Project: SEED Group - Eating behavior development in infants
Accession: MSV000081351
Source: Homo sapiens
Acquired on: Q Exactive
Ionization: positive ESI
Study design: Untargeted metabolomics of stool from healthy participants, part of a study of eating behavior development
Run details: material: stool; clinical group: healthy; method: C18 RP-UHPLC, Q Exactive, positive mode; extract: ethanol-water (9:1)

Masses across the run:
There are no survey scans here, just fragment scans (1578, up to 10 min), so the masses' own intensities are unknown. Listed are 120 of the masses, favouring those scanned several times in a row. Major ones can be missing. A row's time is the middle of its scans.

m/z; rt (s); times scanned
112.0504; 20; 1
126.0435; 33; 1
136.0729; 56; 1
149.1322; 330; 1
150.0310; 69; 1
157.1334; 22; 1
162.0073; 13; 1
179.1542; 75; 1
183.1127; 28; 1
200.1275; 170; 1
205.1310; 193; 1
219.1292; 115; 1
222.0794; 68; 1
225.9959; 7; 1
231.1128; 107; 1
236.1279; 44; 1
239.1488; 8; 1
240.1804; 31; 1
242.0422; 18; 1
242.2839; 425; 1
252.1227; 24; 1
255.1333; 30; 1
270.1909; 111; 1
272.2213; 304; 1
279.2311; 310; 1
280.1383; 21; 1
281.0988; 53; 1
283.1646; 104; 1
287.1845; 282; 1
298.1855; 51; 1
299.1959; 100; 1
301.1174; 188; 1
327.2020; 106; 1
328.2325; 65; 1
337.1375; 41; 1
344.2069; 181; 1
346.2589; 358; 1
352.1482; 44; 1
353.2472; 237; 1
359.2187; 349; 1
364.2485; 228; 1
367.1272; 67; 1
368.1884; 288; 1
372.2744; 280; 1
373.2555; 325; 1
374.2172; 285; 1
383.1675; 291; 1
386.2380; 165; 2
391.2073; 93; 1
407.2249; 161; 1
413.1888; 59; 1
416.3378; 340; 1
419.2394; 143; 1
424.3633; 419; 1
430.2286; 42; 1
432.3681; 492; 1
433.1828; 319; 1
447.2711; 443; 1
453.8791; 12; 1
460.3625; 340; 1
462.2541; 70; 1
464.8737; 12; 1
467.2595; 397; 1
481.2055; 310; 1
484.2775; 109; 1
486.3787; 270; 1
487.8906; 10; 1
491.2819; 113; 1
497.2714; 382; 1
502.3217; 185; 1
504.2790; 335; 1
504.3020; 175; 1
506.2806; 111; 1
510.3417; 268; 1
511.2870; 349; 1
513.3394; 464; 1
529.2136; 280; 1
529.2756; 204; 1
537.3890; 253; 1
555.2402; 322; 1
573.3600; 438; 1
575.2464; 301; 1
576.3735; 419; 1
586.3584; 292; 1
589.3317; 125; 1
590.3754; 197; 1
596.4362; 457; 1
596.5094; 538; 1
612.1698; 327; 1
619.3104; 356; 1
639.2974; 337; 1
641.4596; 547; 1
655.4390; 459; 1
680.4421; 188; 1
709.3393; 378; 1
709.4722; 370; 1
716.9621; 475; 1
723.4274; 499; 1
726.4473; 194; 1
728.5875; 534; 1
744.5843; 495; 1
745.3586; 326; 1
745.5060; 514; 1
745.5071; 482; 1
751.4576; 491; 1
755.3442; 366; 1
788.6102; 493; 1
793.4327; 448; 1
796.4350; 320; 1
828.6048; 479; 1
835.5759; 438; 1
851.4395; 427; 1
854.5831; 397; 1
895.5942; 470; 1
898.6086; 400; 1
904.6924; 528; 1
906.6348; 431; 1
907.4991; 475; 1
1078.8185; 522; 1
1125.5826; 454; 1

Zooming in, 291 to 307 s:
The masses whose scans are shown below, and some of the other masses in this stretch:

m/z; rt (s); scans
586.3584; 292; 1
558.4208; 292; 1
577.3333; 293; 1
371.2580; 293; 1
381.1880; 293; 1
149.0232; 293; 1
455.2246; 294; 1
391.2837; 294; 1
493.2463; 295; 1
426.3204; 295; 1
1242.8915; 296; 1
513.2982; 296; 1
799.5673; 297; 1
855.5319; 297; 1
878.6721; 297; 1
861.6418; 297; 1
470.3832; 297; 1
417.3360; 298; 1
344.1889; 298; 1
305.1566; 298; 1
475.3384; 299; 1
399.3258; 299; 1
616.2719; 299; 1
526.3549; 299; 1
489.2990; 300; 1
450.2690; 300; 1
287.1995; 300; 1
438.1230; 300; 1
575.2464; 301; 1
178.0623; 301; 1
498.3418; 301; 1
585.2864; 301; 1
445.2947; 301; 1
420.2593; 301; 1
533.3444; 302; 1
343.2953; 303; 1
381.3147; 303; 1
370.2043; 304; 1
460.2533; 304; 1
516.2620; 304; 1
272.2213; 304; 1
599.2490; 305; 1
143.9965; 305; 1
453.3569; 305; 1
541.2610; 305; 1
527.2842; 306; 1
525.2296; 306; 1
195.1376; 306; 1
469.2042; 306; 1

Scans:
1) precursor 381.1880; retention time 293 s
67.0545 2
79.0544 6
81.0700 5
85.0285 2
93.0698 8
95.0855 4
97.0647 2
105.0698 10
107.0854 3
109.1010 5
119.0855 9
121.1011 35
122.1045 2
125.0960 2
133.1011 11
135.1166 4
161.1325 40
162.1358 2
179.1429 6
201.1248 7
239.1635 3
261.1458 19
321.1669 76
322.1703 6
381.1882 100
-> Ion C18H30NaO7+, likely [M+Na]+ of C18H30O7; structure open.
Assigned peaks: 381.1882 = C18H30NaO7+ precursor; 321.1669 = C16H26NaO5+ loss of C2H4O2; 261.1458 = C14H22NaO3+; 239.1635 = C14H23O3+; 201.1248 = C12H18NaO+; 179.1429 = C12H19O+; 161.1325 = C12H17+; 135.1166 = C10H15+; 121.1011 = C9H13+; 119.0855 = C9H11+; 109.1010 = C8H13+; 105.0698 = C8H9+; 95.0855 = C7H11+; 93.0698 = C7H9+; 81.0700 = C6H9+; 79.0544 = C6H7+

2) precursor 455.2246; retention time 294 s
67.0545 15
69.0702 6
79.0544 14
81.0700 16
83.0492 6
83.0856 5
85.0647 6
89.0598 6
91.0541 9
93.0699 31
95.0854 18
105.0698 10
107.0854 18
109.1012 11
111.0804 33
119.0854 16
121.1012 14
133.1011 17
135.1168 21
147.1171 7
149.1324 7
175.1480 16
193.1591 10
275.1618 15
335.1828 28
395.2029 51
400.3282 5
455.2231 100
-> Ion C21H36NaO9+, likely [M+Na]+ of C21H36O9; structure open.
Assigned peaks: 455.2231 = C21H36NaO9+ precursor; 395.2029 = C19H32NaO7+ loss of C2H4O2; 335.1828 = C17H28NaO5+; 275.1618 = C15H24NaO3+; 193.1591 = C13H21O+; 175.1480 = C13H19+; 149.1324 = C11H17+; 147.1171 = C11H15+; 135.1168 = C10H15+; 121.1012 = C9H13+; 119.0854 = C9H11+; 111.0804 = C7H11O+; 109.1012 = C8H13+; 107.0854 = C8H11+; 105.0698 = C8H9+; 95.0854 = C7H11+; 93.0699 = C7H9+; 91.0541 = C7H7+; 89.0598 = C4H9O2+; 85.0647 = C5H9O+; 83.0856 = C6H11+; 83.0492 = C5H7O+; 81.0700 = C6H9+; 79.0544 = C6H7+; 69.0702 = C5H9+; 67.0545 = C5H7+

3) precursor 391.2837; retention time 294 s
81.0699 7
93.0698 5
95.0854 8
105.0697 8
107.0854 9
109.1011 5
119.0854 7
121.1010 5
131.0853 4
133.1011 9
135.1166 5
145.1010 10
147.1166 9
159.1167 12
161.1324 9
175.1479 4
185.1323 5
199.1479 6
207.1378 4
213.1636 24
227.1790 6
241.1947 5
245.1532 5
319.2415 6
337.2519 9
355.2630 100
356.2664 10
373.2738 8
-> cholic acid, C24H40O5, [M+H-H2O]+, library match (level 2). SMILES CC(CCC(=O)O)C1CCC2C3C(O)CC4CC(O)CCC4(C)C3CC(O)C12C Alternative with the same formula: 1,3,12-Trihydroxycholan-24-oic acid (CC(CCC(=O)O)C1CCC2C3CCC4CC(O)CC(O)C4(C)C3CC(O)C12C).
Assigned peaks: 355.2630 = C24H35O2+ loss of 2 H2O; 337.2519 = C24H33O+ loss of 3 H2O; 319.2415 = C24H31+; 245.1532 = C16H21O2+; 241.1947 = C18H25+; 227.1790 = C17H23+; 213.1636 = C16H21+; 207.1378 = C13H19O2+; 199.1479 = C15H19+; 185.1323 = C14H17+; 175.1479 = C13H19+; 161.1324 = C12H17+; 159.1167 = C12H15+; 147.1166 = C11H15+; 145.1010 = C11H13+; 135.1166 = C10H15+; 131.0853 = C10H11+; 121.1010 = C9H13+; 119.0854 = C9H11+; 109.1011 = C8H13+; 107.0854 = C8H11+; 105.0697 = C8H9+; 95.0854 = C7H11+

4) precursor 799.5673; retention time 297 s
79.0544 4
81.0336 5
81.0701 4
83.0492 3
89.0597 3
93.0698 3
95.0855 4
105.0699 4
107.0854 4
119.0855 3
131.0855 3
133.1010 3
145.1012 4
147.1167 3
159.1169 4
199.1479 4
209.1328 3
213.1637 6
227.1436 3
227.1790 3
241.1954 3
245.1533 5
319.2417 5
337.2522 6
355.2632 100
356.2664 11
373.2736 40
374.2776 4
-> Ion formula probably C48H79O9+. This ion alone may not settle the call.
Assigned peaks: 373.2736 = C24H37O3+; 355.2632 = C24H35O2+; 337.2522 = C24H33O+; 319.2417 = C24H31+; 245.1533 = C16H21O2+; 213.1637 = C16H21+; 159.1169 = C12H15+; 105.0699 = C8H9+; 95.0855 = C7H11+; 81.0336 = C5H5O+

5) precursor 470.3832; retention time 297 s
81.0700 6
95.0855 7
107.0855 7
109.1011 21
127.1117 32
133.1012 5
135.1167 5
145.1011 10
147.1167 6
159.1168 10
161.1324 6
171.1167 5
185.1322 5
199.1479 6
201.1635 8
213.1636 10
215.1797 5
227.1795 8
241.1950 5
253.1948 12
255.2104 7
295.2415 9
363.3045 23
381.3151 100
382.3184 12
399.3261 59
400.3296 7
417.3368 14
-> Ion C27H52NO5+, likely [M+NH4]+ of C27H48O5; structure open. Likely class: Steroids and steroid derivatives.
Candidates for C27H48O5 [M+NH4]+, with the chance of each: 5beta-Bufol, CC(CCCC(C)(O)CO)C1CCC2C3C(O)CC4CC(O)CCC4(C)C3CC(O)C12C, p=0.14; 5b-Cholestane-3a,7a,12a,24,25-pentol, CC(CCC(O)C(C)(C)O)C1CCC2C3C(O)CC4CC(O)CCC4(C)C3CC(O)C12C, p=0.08; 5b-Cholestane-3a,7a,12a,23R,25-pentol, CC(CC(O)CC(C)(C)O)C1CCC2C3C(O)CC4CC(O)CCC4(C)C3CC(O)C12C, p=0.05; 5beta-cholestane-3alpha,7alpha,12alpha,24,26-pentol, CC(CO)C(O)CCC(C)C1CCC2C3C(O)CC4CC(O)CCC4(C)C3CC(O)C12C, p=0.04; something else, p=0.69
Assigned peaks: 417.3368 = C27H45O3+ loss of 2 H2O + NH3; 399.3261 = C27H43O2+; 381.3151 = C27H41O+; 255.2104 = C19H27+; 253.1948 = C19H25+; 241.1950 = C18H25+; 227.1795 = C17H23+; 215.1797 = C16H23+; 213.1636 = C16H21+; 201.1635 = C15H21+; 199.1479 = C15H19+; 185.1322 = C14H17+; 171.1167 = C13H15+; 161.1324 = C12H17+; 159.1168 = C12H15+; 147.1167 = C11H15+; 145.1011 = C11H13+; 135.1167 = C10H15+; 127.1117 = C8H15O+; 109.1011 = C8H13+; 107.0855 = C8H11+; 95.0855 = C7H11+; 81.0700 = C6H9+

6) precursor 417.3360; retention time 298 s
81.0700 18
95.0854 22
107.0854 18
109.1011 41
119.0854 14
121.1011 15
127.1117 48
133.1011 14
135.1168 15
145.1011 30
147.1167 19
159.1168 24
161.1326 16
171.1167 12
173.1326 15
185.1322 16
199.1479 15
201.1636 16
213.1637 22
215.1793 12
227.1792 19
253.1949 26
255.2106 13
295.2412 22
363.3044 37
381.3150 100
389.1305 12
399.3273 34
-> Elutes with scan 5, and together they fit one molecule, C27H48O5, as [M+NH4]+ there and [M+H-2H2O]+ here. So this ion is probably C27H45O3+.
Assigned peaks: 399.3273 = C27H43O2+ loss of H2O; 381.3150 = C27H41O+ loss of 2 H2O; 363.3044 = C27H39+ loss of 3 H2O; 255.2106 = C19H27+; 227.1792 = C17H23+; 215.1793 = C16H23+; 213.1637 = C16H21+; 201.1636 = C15H21+; 199.1479 = C15H19+; 185.1322 = C14H17+; 173.1326 = C13H17+; 171.1167 = C13H15+; 161.1326 = C12H17+; 159.1168 = C12H15+; 147.1167 = C11H15+; 145.1011 = C11H13+; 135.1168 = C10H15+; 127.1117 = C8H15O+; 121.1011 = C9H13+; 119.0854 = C9H11+; 109.1011 = C8H13+; 107.0854 = C8H11+; 95.0854 = C7H11+; 81.0700 = C6H9+

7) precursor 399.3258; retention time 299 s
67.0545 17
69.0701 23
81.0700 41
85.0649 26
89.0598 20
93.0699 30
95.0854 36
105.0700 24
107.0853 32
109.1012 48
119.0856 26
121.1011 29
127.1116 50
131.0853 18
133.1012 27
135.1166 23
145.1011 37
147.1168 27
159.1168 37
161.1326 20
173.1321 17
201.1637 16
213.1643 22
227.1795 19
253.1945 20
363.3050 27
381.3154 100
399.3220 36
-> The ion is C27H43O2+.
Assigned peaks: 399.3220 = C27H43O2+ precursor; 381.3154 = C27H41O+ loss of H2O; 363.3050 = C27H39+ loss of 2 H2O; 253.1945 = C19H25+; 227.1795 = C17H23+; 213.1643 = C16H21+; 201.1637 = C15H21+; 173.1321 = C13H17+; 161.1326 = C12H17+; 159.1168 = C12H15+; 147.1168 = C11H15+; 145.1011 = C11H13+; 135.1166 = C10H15+; 131.0853 = C10H11+; 127.1116 = C8H15O+; 121.1011 = C9H13+; 119.0856 = C9H11+; 109.1012 = C8H13+; 107.0853 = C8H11+; 105.0700 = C8H9+; 95.0854 = C7H11+; 93.0699 = C7H9+; 85.0649 = C5H9O+; 81.0700 = C6H9+; 69.0701 = C5H9+; 67.0545 = C5H7+

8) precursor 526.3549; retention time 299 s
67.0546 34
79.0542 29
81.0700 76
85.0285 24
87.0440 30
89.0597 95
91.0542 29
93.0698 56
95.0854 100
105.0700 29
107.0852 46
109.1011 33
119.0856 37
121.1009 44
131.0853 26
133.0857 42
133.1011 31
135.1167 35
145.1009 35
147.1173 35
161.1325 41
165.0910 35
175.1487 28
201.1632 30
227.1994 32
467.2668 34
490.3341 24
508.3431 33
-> Ion C29H52NO5S+, likely [M+H]+ of C29H51NO5S; structure open. Likely class: Steroids and steroid derivatives.
Assigned peaks: 508.3431 = C29H50NO4S+ loss of H2O; 490.3341 = C29H48NO3S+ loss of 2 H2O; 201.1632 = C15H21+; 175.1487 = C13H19+; 165.0910 = C10H13O2+; 161.1325 = C12H17+; 147.1173 = C11H15+; 145.1009 = C11H13+; 135.1167 = C10H15+; 131.0853 = C10H11+; 121.1009 = C9H13+; 119.0856 = C9H11+; 109.1011 = C8H13+; 107.0852 = C8H11+; 105.0700 = C8H9+; 95.0854 = C7H11+; 93.0698 = C7H9+; 91.0542 = C7H7+; 87.0440 = C4H7O2+; 85.0285 = C4H5O2+; 81.0700 = C6H9+; 79.0542 = C6H7+; 67.0546 = C5H7+

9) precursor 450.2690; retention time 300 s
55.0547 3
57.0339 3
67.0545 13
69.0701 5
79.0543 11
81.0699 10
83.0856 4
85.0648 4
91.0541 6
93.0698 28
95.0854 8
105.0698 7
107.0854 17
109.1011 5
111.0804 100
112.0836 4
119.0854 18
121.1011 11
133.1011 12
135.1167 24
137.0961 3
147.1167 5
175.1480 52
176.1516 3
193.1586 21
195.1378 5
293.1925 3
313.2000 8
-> Ion C21H40NO9+, likely [M+NH4]+ of C21H36O9; structure open.
Assigned peaks: 313.2000 = C17H29O5+; 195.1378 = C12H19O2+; 193.1586 = C13H21O+; 175.1480 = C13H19+; 147.1167 = C11H15+; 135.1167 = C10H15+; 121.1011 = C9H13+; 119.0854 = C9H11+; 111.0804 = C7H11O+; 109.1011 = C8H13+; 107.0854 = C8H11+; 105.0698 = C8H9+; 95.0854 = C7H11+; 93.0698 = C7H9+; 91.0541 = C7H7+; 81.0699 = C6H9+; 79.0543 = C6H7+; 69.0701 = C5H9+; 67.0545 = C5H7+

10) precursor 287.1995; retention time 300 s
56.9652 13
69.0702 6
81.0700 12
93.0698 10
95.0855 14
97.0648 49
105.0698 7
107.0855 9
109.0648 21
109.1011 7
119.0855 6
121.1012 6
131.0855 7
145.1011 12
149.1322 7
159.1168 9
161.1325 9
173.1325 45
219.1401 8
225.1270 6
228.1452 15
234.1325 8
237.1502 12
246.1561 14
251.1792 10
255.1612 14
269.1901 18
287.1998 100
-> Ion C19H27O2+, likely [M+H]+ of C19H26O2; structure open. Likely class: Steroids and steroid derivatives.
Candidates for C19H26O2 [M+H]+, with the chance of each: CC12CCC3C(CCC4=CC(=O)CCC43C)C1=CCC2O, p=0.45; CC1CC2=CC(=O)CCC2C2CCC3(C)C(=O)CCC3C12, p=0.05; CC1CC2C(CCC3(C)C(=O)CCC23)C2CCC(=O)C=C12, p=0.04; something else, p=0.46
Assigned peaks: 287.1998 = C19H27O2+ precursor; 269.1901 = C19H25O+ loss of H2O; 251.1792 = C19H23+ loss of 2 H2O; 225.1270 = C16H17O+; 173.1325 = C13H17+; 161.1325 = C12H17+; 159.1168 = C12H15+; 149.1322 = C11H17+; 145.1011 = C11H13+; 131.0855 = C10H11+; 121.1012 = C9H13+; 119.0855 = C9H11+; 109.1011 = C8H13+; 109.0648 = C7H9O+; 107.0855 = C8H11+; 105.0698 = C8H9+; 97.0648 = C6H9O+; 95.0855 = C7H11+; 93.0698 = C7H9+; 81.0700 = C6H9+; 69.0702 = C5H9+

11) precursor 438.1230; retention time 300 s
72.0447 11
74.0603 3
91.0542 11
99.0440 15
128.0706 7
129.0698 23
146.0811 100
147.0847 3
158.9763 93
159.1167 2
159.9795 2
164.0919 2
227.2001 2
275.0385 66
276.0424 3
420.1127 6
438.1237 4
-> Ion C22H26Cl2NO4+, likely [M+H]+ of C22H25Cl2NO4; structure open.
Assigned peaks: 438.1237 = C22H26Cl2NO4+ precursor; 420.1127 = C22H24Cl2NO3+ loss of H2O; 275.0385 = C16H13Cl2+; 158.9763 = C7H5Cl2+; 146.0811 = C6H12NO3+; 129.0698 = C10H9+; 128.0706 = C6H10NO2+; 99.0440 = C5H7O2+; 91.0542 = C7H7+; 72.0447 = C3H6NO+

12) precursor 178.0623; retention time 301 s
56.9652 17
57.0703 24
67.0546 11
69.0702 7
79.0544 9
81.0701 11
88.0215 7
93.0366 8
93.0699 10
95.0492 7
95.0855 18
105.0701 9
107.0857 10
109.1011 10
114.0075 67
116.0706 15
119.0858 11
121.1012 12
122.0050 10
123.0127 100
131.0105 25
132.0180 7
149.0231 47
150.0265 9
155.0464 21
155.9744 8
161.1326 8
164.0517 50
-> Fragments with one fitting formula: 116.0706 C5H10NO2+, 105.0701 C8H9+, 95.0855 C7H11+, 95.0492 C6H7O+, 81.0701 C6H9+, 79.0544 C6H7+, 69.0702 C5H9+, 67.0546 C5H7+, 57.0703 C4H9+.

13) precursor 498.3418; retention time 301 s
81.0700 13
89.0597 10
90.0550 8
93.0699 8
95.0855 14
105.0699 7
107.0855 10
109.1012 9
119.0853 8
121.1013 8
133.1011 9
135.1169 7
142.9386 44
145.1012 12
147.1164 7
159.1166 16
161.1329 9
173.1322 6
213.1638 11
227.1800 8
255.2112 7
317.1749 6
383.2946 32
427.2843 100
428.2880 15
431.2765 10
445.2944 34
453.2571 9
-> Ion C27H48NO7+, likely [M+NH4]+ of C27H44O7; structure open.
Candidates for C27H44O7 [M+NH4]+, with the chance of each: CC(CCCC(C(=O)O)C(=O)O)C1CCC2C3C(O)CC4CC(O)CCC4(C)C3CC(O)C12C (in silico), p=0.13; something else, p=0.87
Assigned peaks: 445.2944 = C27H41O5+ loss of 2 H2O + NH3; 427.2843 = C27H39O4+; 383.2946 = C26H39O2+; 255.2112 = C19H27+; 227.1800 = C17H23+; 213.1638 = C16H21+; 173.1322 = C13H17+; 161.1329 = C12H17+; 159.1166 = C12H15+; 147.1164 = C11H15+; 145.1012 = C11H13+; 135.1169 = C10H15+; 121.1013 = C9H13+; 119.0853 = C9H11+; 109.1012 = C8H13+; 107.0855 = C8H11+; 105.0699 = C8H9+; 95.0855 = C7H11+; 93.0699 = C7H9+; 81.0700 = C6H9+

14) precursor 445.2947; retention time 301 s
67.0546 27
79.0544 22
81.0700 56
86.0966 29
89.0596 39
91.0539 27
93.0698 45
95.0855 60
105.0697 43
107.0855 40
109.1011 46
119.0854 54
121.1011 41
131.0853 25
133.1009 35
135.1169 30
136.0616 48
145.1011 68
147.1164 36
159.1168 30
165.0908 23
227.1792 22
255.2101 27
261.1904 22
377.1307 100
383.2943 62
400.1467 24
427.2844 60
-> Comes out with scan 13, and the two masses fit one molecule, C27H44O7, as [M+NH4]+ there and [M+H-2H2O]+ here. From this scan alone: Neutral losses: H2O to 427.2844. Fragments with one fitting formula: 159.1168 C12H15+, 147.1164 C11H15+, 145.1011 C11H13+, 135.1169 C10H15+, 131.0853 C10H11+, 121.1011 C9H13+, 119.0854 C9H11+, 109.1011 C8H13+, 107.0855 C8H11+, 105.0697 C8H9+, 95.0855 C7H11+, 93.0698 C7H9+, 91.0539 C7H7+, 89.0596 C4H9O2+, 86.0966 C5H12N+, 81.0700 C6H9+, 79.0544 C6H7+, 67.0546 C5H7+. Often a marker: 91.0539 (benzyl or tropylium), 89.0596 (polyethylene glycol unit), 86.0966 (leucine or isoleucine immonium); isomers are possible.

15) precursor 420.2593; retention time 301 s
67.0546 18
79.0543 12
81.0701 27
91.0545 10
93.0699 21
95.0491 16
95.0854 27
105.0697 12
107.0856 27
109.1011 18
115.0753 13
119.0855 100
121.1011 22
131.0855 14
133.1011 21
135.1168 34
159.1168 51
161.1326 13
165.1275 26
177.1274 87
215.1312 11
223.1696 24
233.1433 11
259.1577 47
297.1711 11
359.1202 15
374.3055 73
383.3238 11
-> Ion C20H38NO8+, likely [M+NH4]+ of C20H34O8; structure open.
Assigned peaks: 223.1696 = C14H23O2+; 215.1312 = C14H17NO+•; 177.1274 = C12H17O+; 165.1275 = C11H17O+; 161.1326 = C12H17+; 159.1168 = C12H15+; 135.1168 = C10H15+; 131.0855 = C10H11+; 121.1011 = C9H13+; 119.0855 = C9H11+; 115.0753 = C6H11O2+; 109.1011 = C8H13+; 107.0856 = C8H11+; 105.0697 = C8H9+; 95.0854 = C7H11+; 95.0491 = C6H7O+; 93.0699 = C7H9+; 91.0545 = C7H7+; 81.0701 = C6H9+; 79.0543 = C6H7+; 67.0546 = C5H7+

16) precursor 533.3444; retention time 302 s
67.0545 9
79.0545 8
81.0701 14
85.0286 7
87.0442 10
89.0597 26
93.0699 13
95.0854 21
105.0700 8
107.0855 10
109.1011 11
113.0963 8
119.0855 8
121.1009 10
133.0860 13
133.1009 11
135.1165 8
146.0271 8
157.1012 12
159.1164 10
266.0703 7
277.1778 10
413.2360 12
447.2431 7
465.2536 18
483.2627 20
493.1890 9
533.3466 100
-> Ion formula probably C29H50NaO7+. This ion alone may not settle the call.
Assigned peaks: 533.3466 = C29H50NaO7+ precursor; 277.1778 = C15H26NaO3+; 159.1164 = C12H15+; 157.1012 = C12H13+; 135.1165 = C10H15+; 121.1009 = C9H13+; 119.0855 = C9H11+; 113.0963 = C7H13O+; 109.1011 = C8H13+; 107.0855 = C8H11+; 105.0700 = C8H9+; 95.0854 = C7H11+; 93.0699 = C7H9+; 87.0442 = C4H7O2+; 85.0286 = C4H5O2+; 81.0701 = C6H9+; 79.0545 = C6H7+; 67.0545 = C5H7+

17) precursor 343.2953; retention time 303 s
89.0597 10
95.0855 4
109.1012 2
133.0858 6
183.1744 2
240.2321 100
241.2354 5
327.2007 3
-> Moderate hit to Lauramidopropyl betaine, [N+](C)(C)(CCCNC(=O)CCCCCCCCCCC)CC(=O)O; C19H39N2O3 as [M]+. The formula is firmer than the structure. Branching and double-bond position are not determined by this spectrum.
Assigned peaks: 240.2321 = C15H30NO+; 109.1012 = C8H13+; 95.0855 = C7H11+

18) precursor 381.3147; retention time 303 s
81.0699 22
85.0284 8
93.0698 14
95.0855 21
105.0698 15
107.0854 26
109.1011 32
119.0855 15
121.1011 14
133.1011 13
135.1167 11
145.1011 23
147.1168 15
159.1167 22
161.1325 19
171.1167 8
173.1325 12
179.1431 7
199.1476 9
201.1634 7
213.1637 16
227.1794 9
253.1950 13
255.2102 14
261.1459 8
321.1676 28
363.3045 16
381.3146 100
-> The ion is C27H41O+.
Assigned peaks: 381.3146 = C27H41O+ precursor; 363.3045 = C27H39+ loss of H2O; 255.2102 = C19H27+; 253.1950 = C19H25+; 227.1794 = C17H23+; 213.1637 = C16H21+; 201.1634 = C15H21+; 199.1476 = C15H19+; 179.1431 = C12H19O+; 173.1325 = C13H17+; 171.1167 = C13H15+; 161.1325 = C12H17+; 159.1167 = C12H15+; 147.1168 = C11H15+; 145.1011 = C11H13+; 135.1167 = C10H15+; 121.1011 = C9H13+; 119.0855 = C9H11+; 109.1011 = C8H13+; 107.0854 = C8H11+; 105.0698 = C8H9+; 95.0855 = C7H11+; 93.0698 = C7H9+; 81.0699 = C6H9+

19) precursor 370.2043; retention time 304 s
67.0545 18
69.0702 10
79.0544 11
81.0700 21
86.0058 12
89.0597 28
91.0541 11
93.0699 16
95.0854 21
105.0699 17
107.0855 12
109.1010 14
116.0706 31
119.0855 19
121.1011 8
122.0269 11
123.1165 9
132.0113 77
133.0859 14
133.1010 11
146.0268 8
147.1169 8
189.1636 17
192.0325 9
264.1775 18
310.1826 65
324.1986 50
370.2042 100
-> Ion C19H32NO4S+, likely [M+H]+ of C19H31NO4S; structure open. Likely class: Carboxylic acids and derivatives.
Assigned peaks: 370.2042 = C19H32NO4S+ precursor; 324.1986 = C18H30NO2S+ loss of CH2O2; 310.1826 = C17H28NO2S+ loss of C2H4O2; 264.1775 = C16H26NS+; 192.0325 = C6H10NO4S+; 189.1636 = C14H21+; 147.1169 = C11H15+; 146.0268 = C5H8NO2S+; 132.0113 = C4H6NO2S+; 123.1165 = C9H15+; 122.0269 = C3H8NO2S+; 121.1011 = C9H13+; 119.0855 = C9H11+; 116.0706 = C5H10NO2+; 109.1010 = C8H13+; 107.0855 = C8H11+; 105.0699 = C8H9+; 95.0854 = C7H11+; 93.0699 = C7H9+; 91.0541 = C7H7+; 86.0058 = C3H4NS+; 81.0700 = C6H9+; 79.0544 = C6H7+; 69.0702 = C5H9+; 67.0545 = C5H7+

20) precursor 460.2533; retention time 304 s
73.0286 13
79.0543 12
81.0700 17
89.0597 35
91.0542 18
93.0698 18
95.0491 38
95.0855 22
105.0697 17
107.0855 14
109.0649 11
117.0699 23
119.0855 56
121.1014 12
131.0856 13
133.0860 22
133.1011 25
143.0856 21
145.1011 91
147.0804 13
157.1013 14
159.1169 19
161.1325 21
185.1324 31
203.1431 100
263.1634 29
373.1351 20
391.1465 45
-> Ion C22H38NO9+, likely [M+NH4]+ of C22H34O9; structure open.
Assigned peaks: 263.1634 = C16H23O3+; 203.1431 = C14H19O+; 185.1324 = C14H17+; 161.1325 = C12H17+; 159.1169 = C12H15+; 157.1013 = C12H13+; 147.0804 = C10H11O+; 145.1011 = C11H13+; 143.0856 = C11H11+; 131.0856 = C10H11+; 121.1014 = C9H13+; 119.0855 = C9H11+; 117.0699 = C9H9+; 109.0649 = C7H9O+; 107.0855 = C8H11+; 105.0697 = C8H9+; 95.0855 = C7H11+; 95.0491 = C6H7O+; 93.0698 = C7H9+; 91.0542 = C7H7+; 89.0597 = C4H9O2+; 81.0700 = C6H9+; 79.0543 = C6H7+; 73.0286 = C3H5O2+

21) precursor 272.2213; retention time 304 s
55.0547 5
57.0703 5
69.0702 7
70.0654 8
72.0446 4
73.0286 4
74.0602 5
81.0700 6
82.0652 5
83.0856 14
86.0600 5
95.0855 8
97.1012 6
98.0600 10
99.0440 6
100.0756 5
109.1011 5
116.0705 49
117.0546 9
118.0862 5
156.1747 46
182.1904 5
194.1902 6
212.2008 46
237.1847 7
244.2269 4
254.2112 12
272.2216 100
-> The ion is C15H30NO3+.
Assigned peaks: 272.2216 = C15H30NO3+ precursor; 254.2112 = C15H28NO2+ loss of H2O; 244.2269 = C14H30NO2+ loss of CO; 237.1847 = C15H25O2+ loss of H2O + NH3; 212.2008 = C13H26NO+ loss of C2H4O2; 194.1902 = C13H24N+ loss of C2H6O3; 182.1904 = C12H24N+ loss of C3H6O3; 156.1747 = C10H22N+; 118.0862 = C5H12NO2+; 117.0546 = C5H9O3+; 116.0705 = C5H10NO2+; 109.1011 = C8H13+; 100.0756 = C5H10NO+; 99.0440 = C5H7O2+; 98.0600 = C5H8NO+; 97.1012 = C7H13+; 95.0855 = C7H11+; 86.0600 = C4H8NO+; 83.0856 = C6H11+; 82.0652 = C5H8N+; 81.0700 = C6H9+; 74.0602 = C3H8NO+; 73.0286 = C3H5O2+; 72.0446 = C3H6NO+; 70.0654 = C4H8N+; 69.0702 = C5H9+; 57.0703 = C4H9+; 55.0547 = C4H7+

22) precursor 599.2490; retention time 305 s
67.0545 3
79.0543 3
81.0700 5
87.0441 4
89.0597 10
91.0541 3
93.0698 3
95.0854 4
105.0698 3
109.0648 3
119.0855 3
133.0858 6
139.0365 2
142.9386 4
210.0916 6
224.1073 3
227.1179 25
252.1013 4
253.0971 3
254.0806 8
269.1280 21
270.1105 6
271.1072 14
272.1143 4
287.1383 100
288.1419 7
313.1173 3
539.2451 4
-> Ion C33H35N4O7+, likely [M+H]+ of C33H34N4O7; structure open.
Candidates for C33H34N4O7 [M+H]+, with the chance of each: C=CC1=C(C)C(=Cc2[nH]c(C(=O)c3[nH]c(C=C4NC(=O)C(C)=C4C=C)c(C)c3CCC(=O)O)c(CCC(=O)O)c2C)NC1=O, p=0.33; something else, p=0.67
Assigned peaks: 287.1383 = C16H19N2O3+; 271.1072 = C15H15N2O3+; 269.1280 = C16H17N2O2+; 254.0806 = C15H12NO3+; 252.1013 = C16H14NO2+; 227.1179 = C14H15N2O+; 210.0916 = C14H12NO+; 81.0700 = C6H9+

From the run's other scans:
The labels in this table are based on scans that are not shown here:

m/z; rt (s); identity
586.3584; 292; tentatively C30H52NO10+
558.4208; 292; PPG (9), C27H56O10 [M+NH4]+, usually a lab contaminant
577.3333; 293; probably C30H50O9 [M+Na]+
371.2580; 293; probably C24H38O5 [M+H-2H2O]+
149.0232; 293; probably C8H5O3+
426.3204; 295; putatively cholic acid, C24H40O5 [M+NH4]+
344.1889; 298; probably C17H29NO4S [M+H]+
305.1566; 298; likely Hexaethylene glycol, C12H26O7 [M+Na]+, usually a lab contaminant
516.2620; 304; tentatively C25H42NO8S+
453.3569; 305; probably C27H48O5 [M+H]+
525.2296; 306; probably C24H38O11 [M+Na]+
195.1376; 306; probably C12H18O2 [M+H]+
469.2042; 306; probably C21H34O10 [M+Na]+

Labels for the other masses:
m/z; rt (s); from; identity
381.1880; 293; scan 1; probably C18H30O7 [M+Na]+
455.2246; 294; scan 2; probably C21H36O9 [M+Na]+
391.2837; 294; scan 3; putatively cholic acid or an isomer, C24H40O5 [M+H-H2O]+
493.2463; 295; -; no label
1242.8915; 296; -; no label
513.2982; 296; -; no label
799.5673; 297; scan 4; tentatively C48H79O9+
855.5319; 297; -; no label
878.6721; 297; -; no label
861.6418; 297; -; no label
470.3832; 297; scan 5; probably C27H48O5 [M+NH4]+
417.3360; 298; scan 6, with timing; probably [M+H-2H2O]+ of the molecule that gives 470.3832 (C27H48O5)
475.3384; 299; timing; probably [M+Na]+ of the molecule that gives 470.3832 (C27H48O5)
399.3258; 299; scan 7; C27H43O2+
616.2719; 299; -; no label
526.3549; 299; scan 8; probably C29H51NO5S [M+H]+
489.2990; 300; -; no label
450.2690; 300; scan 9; probably C21H36O9 [M+NH4]+
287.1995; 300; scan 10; probably C19H26O2 [M+H]+
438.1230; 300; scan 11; probably C22H25Cl2NO4 [M+H]+
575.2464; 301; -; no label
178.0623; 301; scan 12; no label
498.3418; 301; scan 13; probably C27H44O7 [M+NH4]+
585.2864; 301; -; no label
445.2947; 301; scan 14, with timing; probably [M+H-2H2O]+ of the molecule that gives 498.3418 (C27H44O7)
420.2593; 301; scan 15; probably C20H34O8 [M+NH4]+
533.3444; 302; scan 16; tentatively C29H50NaO7+
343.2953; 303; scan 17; tentatively Lauramidopropyl betaine or an isomer, C19H39N2O3 [M]+, usually a lab contaminant
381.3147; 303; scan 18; C27H41O+
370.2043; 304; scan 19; probably C19H31NO4S [M+H]+
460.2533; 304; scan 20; probably C22H34O9 [M+NH4]+
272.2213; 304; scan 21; C15H30NO3+
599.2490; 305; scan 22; probably C33H34N4O7 [M+H]+
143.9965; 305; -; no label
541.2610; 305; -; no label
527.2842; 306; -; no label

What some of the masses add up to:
- At 297 s, 3 masses probably come from one molecule, C27H48O5: 470.3832 [M+NH4]+, 475.3384 [M+Na]+ and 417.3360 [M+H-2H2O]+.
- At 301 s, 2 masses probably come from one molecule, C27H44O7: 498.3418 [M+NH4]+ and 445.2947 [M+H-2H2O]+.